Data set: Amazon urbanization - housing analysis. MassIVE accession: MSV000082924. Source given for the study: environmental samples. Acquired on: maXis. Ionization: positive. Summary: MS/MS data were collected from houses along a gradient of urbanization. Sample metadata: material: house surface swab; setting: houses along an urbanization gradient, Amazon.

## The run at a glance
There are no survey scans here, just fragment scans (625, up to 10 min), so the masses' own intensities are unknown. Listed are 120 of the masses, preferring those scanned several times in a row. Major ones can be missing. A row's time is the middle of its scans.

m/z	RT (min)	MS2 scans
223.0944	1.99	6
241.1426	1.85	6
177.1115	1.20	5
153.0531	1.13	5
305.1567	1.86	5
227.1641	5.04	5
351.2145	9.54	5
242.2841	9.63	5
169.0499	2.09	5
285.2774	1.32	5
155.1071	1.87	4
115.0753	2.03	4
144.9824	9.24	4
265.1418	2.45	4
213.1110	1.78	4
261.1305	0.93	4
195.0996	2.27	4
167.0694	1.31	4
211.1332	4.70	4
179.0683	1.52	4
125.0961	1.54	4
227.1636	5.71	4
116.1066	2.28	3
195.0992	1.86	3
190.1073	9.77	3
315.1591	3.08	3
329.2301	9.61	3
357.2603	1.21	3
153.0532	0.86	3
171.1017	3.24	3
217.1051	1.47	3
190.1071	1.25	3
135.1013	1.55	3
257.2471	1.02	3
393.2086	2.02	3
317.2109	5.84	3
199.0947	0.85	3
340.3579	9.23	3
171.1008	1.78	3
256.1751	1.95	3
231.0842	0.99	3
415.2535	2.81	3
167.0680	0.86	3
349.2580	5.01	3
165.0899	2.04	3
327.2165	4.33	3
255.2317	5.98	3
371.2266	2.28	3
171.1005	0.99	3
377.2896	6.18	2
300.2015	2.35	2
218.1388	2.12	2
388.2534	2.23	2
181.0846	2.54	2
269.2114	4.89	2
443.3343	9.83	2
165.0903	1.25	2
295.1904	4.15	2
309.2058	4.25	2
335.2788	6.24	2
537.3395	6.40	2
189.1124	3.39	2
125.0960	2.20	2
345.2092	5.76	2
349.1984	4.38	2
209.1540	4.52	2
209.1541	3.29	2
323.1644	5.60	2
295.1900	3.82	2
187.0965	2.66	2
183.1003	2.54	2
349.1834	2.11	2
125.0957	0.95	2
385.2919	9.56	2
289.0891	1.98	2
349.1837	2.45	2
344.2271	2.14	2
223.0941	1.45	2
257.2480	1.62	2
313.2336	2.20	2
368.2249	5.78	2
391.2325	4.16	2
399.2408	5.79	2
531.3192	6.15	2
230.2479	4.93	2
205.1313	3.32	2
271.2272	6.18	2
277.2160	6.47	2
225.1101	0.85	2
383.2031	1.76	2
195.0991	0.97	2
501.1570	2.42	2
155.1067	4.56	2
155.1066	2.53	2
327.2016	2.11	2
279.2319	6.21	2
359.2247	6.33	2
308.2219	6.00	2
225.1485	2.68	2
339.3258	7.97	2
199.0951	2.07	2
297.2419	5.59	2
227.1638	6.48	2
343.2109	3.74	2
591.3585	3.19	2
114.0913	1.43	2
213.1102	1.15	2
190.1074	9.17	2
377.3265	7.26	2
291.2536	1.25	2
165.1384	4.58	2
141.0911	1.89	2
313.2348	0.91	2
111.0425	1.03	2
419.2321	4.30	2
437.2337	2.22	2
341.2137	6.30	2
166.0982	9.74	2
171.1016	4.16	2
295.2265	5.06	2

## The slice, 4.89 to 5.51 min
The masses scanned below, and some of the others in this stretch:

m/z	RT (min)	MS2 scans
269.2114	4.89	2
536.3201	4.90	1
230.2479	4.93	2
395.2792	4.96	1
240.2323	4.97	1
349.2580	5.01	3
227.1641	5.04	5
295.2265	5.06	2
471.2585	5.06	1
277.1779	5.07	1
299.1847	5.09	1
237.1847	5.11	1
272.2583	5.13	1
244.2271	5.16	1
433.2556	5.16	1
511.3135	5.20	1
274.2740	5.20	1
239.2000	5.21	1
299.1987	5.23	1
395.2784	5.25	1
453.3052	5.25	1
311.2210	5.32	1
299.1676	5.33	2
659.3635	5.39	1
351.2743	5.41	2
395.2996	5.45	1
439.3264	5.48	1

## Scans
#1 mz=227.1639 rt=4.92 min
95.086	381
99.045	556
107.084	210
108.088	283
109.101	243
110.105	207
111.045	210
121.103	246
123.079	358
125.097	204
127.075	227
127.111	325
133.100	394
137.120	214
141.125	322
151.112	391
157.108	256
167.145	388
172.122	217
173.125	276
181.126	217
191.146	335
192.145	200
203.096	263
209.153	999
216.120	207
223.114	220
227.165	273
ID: Tentative composition C13H23O3+. Much of the strong signal is not assigned to this ion.

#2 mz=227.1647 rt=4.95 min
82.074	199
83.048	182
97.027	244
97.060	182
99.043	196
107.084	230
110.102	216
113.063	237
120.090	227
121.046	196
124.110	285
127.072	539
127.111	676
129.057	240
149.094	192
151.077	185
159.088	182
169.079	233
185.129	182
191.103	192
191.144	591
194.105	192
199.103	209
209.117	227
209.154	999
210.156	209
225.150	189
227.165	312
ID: Tentative composition C13H23O3+. Much of the strong signal is not assigned to this ion.

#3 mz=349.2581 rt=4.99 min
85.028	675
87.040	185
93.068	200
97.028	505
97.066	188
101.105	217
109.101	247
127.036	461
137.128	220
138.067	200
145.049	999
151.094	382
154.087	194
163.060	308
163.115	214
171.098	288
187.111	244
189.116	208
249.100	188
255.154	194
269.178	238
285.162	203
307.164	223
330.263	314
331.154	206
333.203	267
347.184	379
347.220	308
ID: Tentative composition C18H37O6+.

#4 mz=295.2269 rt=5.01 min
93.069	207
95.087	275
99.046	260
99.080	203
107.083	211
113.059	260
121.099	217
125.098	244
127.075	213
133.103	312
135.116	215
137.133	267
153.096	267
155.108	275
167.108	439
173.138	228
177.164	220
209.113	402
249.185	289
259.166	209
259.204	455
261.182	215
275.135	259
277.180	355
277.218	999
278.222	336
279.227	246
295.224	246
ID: Ion formula C18H31O3+; adduct and structure open.

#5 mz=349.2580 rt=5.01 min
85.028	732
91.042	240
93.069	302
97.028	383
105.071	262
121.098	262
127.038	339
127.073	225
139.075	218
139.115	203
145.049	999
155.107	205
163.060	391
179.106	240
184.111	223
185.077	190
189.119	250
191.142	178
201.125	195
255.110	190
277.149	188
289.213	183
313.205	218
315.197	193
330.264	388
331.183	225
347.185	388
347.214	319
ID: Tentative composition C18H37O6+.

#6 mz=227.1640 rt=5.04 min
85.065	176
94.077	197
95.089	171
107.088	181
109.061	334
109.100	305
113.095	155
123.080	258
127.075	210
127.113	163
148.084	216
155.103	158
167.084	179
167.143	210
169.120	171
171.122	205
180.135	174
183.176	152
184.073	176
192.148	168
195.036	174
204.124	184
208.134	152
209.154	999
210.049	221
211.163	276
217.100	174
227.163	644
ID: Tentative composition C13H23O3+. Much of the strong signal is not assigned to this ion.

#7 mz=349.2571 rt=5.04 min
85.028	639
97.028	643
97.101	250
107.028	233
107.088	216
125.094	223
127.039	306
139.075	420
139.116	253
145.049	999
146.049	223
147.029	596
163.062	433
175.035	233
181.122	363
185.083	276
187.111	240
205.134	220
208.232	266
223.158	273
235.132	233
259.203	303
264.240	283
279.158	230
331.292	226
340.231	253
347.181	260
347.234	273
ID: Tentative composition C18H37O6+. A better scan would help confirm this.

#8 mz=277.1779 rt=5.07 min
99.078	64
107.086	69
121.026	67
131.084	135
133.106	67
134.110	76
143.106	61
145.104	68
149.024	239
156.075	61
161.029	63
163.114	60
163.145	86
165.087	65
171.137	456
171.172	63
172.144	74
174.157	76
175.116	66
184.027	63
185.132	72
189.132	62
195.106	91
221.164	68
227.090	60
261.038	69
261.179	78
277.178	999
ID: Tentative composition C17H25O3+. Possibly formed in the source.

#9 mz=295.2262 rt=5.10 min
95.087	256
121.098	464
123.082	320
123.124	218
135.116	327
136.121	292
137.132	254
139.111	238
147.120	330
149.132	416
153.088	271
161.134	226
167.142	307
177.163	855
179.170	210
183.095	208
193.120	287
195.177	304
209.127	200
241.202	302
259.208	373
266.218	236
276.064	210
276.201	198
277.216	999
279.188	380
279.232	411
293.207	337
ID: Tentative composition C18H31O3+. Much of the strong signal is not assigned to this ion.

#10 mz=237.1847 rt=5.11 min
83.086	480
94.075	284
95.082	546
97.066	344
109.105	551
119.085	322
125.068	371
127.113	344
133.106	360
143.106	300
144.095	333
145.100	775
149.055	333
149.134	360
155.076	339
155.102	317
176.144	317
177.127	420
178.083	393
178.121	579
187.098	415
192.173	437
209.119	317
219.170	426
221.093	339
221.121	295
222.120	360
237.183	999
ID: Tentative composition C15H25O2+. Much of the strong signal is not assigned to this ion.

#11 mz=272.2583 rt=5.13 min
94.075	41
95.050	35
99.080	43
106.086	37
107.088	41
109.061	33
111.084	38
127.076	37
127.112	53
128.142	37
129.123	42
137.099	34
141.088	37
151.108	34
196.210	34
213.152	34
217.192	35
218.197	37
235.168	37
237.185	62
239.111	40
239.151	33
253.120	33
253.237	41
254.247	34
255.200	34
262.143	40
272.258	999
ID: Tentative composition C16H34NO2+.

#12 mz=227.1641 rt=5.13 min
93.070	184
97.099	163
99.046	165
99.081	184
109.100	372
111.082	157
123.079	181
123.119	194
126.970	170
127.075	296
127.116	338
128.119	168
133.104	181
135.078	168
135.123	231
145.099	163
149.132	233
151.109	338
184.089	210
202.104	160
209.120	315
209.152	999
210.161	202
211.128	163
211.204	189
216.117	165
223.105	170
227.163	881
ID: Tentative composition C13H23O3+. Much of the strong signal is not assigned to this ion.

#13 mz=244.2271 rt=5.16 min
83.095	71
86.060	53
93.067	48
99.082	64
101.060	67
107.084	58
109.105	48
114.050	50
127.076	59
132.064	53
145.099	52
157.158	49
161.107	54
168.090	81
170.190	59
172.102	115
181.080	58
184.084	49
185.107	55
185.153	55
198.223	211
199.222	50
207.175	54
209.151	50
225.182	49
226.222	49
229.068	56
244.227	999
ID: Tentative composition C14H30NO2+.

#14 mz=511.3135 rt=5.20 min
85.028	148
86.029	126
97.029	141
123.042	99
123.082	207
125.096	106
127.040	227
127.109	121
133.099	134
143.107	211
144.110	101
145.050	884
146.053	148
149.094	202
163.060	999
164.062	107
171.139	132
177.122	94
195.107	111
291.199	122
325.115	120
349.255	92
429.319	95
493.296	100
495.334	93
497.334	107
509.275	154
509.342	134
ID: [M+H]+ of C24H46O11; a weak lead is CCCCCCCCCCCCOC1OC(CO)C(OC2OC(CO)C(O)C(O)C2O)C(O)C1O or something close to it. Estimated probability 0.56.
Assigned peaks: 85.028 C4H5O2+; 97.029 C5H5O2+; 125.096 C8H13O+; 127.040 C6H7O3+; 143.107 C8H15O2+; 145.050 C6H9O4+; 163.060 C6H11O5+; 325.115 C12H21O10+

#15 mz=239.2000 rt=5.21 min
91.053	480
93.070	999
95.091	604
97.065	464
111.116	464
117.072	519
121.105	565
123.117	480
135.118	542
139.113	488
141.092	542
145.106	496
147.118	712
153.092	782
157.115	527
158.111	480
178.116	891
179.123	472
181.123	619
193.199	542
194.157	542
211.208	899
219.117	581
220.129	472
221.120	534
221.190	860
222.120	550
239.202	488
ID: Ion formula C15H27O2+; adduct and structure open. Much of the strong signal is not assigned to this ion.

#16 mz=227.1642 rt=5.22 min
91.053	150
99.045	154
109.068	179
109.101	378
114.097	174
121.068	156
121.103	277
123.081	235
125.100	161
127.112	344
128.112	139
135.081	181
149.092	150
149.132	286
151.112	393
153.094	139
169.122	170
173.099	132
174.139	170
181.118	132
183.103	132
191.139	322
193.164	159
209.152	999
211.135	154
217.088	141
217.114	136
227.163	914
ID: Ion formula C13H23O3+; adduct and structure open.

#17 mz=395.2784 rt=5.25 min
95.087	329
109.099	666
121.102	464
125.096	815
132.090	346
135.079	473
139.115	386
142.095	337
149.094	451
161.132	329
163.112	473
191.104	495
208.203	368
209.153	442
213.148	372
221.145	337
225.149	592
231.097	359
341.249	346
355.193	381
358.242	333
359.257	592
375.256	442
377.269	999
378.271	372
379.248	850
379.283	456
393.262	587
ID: Tentative composition C23H39O5+.

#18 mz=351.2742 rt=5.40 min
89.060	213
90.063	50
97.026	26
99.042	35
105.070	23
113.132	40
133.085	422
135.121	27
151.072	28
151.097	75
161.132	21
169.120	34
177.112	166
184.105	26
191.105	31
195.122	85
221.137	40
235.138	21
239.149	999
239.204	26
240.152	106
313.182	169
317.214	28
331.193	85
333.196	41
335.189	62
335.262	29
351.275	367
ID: Tentatively 3,6,9,12,15-Pentaoxatricosan-1-ol, CCCCCCCCOCCOCCOCCOCCOCCO (C18H38O6, [M+H]+). Estimated probability 0.51. Likely class: Organooxygen compounds.
Ranked candidates for C18H38O6 [M+H]+: 0.51 3,6,9,12,15-Pentaoxatricosan-1-ol, CCCCCCCCOCCOCCOCCOCCOCCO; 0.05 CCCCCC(CC)OCCOCCOCCOCCOCCO; 0.04 CCCCC(CCC)OCCOCCOCCOCCOCCO; 0.40 something else
Assigned peaks: 89.060 C4H9O2+; 113.132 C8H17+; 133.085 C6H13O3+; 151.097 C6H15O4+; 177.112 C8H17O4+; 195.122 C8H19O5+; 239.149 C10H23O6+; 351.275 precursor

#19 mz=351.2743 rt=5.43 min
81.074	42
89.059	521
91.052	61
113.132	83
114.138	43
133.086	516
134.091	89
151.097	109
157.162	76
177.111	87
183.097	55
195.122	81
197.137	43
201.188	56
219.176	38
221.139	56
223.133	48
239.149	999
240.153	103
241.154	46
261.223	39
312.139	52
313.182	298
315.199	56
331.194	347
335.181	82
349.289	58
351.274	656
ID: Ion C18H39O6+, likely [M+H]+ of C18H38O6; structure open. Estimated probability 0.78.
Ranked candidates for C18H38O6 [M+H]+: 0.45 3,6,9,12,15-Pentaoxatricosan-1-ol, CCCCCCCCOCCOCCOCCOCCOCCO; 0.03 CCCCCC(CC)OCCOCCOCCOCCOCCO; 0.03 CCCCC(CCC)OCCOCCOCCOCCOCCO; 0.49 something else
Assigned peaks: 89.059 C4H9O2+; 113.132 C8H17+; 133.086 C6H13O3+; 151.097 C6H15O4+; 177.111 C8H17O4+; 195.122 C8H19O5+; 221.139 C10H21O5+; 239.149 C10H23O6+; 351.274 precursor

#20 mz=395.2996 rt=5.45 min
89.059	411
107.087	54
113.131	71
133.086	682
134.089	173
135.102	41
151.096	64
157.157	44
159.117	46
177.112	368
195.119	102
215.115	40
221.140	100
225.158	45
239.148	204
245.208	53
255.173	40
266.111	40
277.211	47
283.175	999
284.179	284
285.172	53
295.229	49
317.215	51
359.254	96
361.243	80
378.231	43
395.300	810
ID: Ion C20H43O7+, likely [M+H]+ of C20H42O7; structure open. Estimated probability 0.93. Likely class: Organooxygen compounds.
Ranked candidates for C20H42O7 [M+H]+: 0.26 CCCCCCCCOCCOCCOCCOCCOCCOCCO; 0.74 something else
Assigned peaks: 89.059 C4H9O2+; 107.087 C8H11+; 113.131 C8H17+; 133.086 C6H13O3+; 135.102 C6H15O3+; 151.096 C6H15O4+; 159.117 C12H15+; 177.112 C8H17O4+; 239.148 C10H23O6+; 283.175 C12H27O7+; 395.300 precursor

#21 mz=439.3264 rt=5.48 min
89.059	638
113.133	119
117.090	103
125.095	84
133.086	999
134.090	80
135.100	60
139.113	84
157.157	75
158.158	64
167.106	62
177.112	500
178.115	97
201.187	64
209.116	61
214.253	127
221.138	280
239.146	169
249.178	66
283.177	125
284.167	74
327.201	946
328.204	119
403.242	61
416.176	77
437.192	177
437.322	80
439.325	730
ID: Ion C22H47O8+, likely [M+H]+ of C22H46O8; structure open. Estimated probability 0.95.
Ranked candidates for C22H46O8 [M+H]+: 0.27 CCCCCCCCOCCOCCOCCOCCOCCOCCOCCO; 0.73 something else
Assigned peaks: 89.059 C4H9O2+; 113.133 C8H17+; 117.090 C6H13O2+; 125.095 C8H13O+; 133.086 C6H13O3+; 135.100 C6H15O3+; 139.113 C9H15O+; 167.106 C10H15O2+; 177.112 C8H17O4+; 209.116 C12H17O3+; 221.138 C10H21O5+; 283.177 C12H27O7+; 327.201 C14H31O8+

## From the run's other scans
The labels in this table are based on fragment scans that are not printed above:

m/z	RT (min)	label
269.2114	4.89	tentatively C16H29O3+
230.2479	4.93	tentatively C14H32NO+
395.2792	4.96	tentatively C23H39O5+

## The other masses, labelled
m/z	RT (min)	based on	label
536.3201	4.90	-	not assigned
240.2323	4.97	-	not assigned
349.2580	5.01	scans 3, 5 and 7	tentatively C18H37O6+
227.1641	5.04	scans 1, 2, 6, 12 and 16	tentatively C13H23O3+ (the spectrum may be mixed)
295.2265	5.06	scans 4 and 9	probably C18H31O3+
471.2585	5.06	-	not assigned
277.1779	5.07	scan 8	tentatively C17H25O3+
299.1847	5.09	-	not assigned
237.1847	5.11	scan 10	tentatively C15H25O2+ (the spectrum may be mixed)
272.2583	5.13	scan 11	tentatively C16H34NO2+
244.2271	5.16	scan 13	tentatively C14H30NO2+
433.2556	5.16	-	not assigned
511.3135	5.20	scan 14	tentatively CCCCCCCCCCCCOC1OC(CO)C(OC2OC(CO)C(O)C(O)C2O)C(O)C1O or an isomer, C24H46O11 [M+H]+, usually a lab contaminant
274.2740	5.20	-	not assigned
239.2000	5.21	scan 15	probably C15H27O2+ (the spectrum may be mixed)
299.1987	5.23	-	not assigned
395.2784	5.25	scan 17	tentatively C23H39O5+
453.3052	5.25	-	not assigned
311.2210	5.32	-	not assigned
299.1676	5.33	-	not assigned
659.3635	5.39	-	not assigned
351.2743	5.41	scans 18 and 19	tentatively 3,6,9,12,15-Pentaoxatricosan-1-ol, C18H38O6 [M+H]+, usually a lab contaminant
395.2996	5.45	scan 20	probably C20H42O7 [M+H]+
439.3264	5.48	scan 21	probably C22H46O8 [M+H]+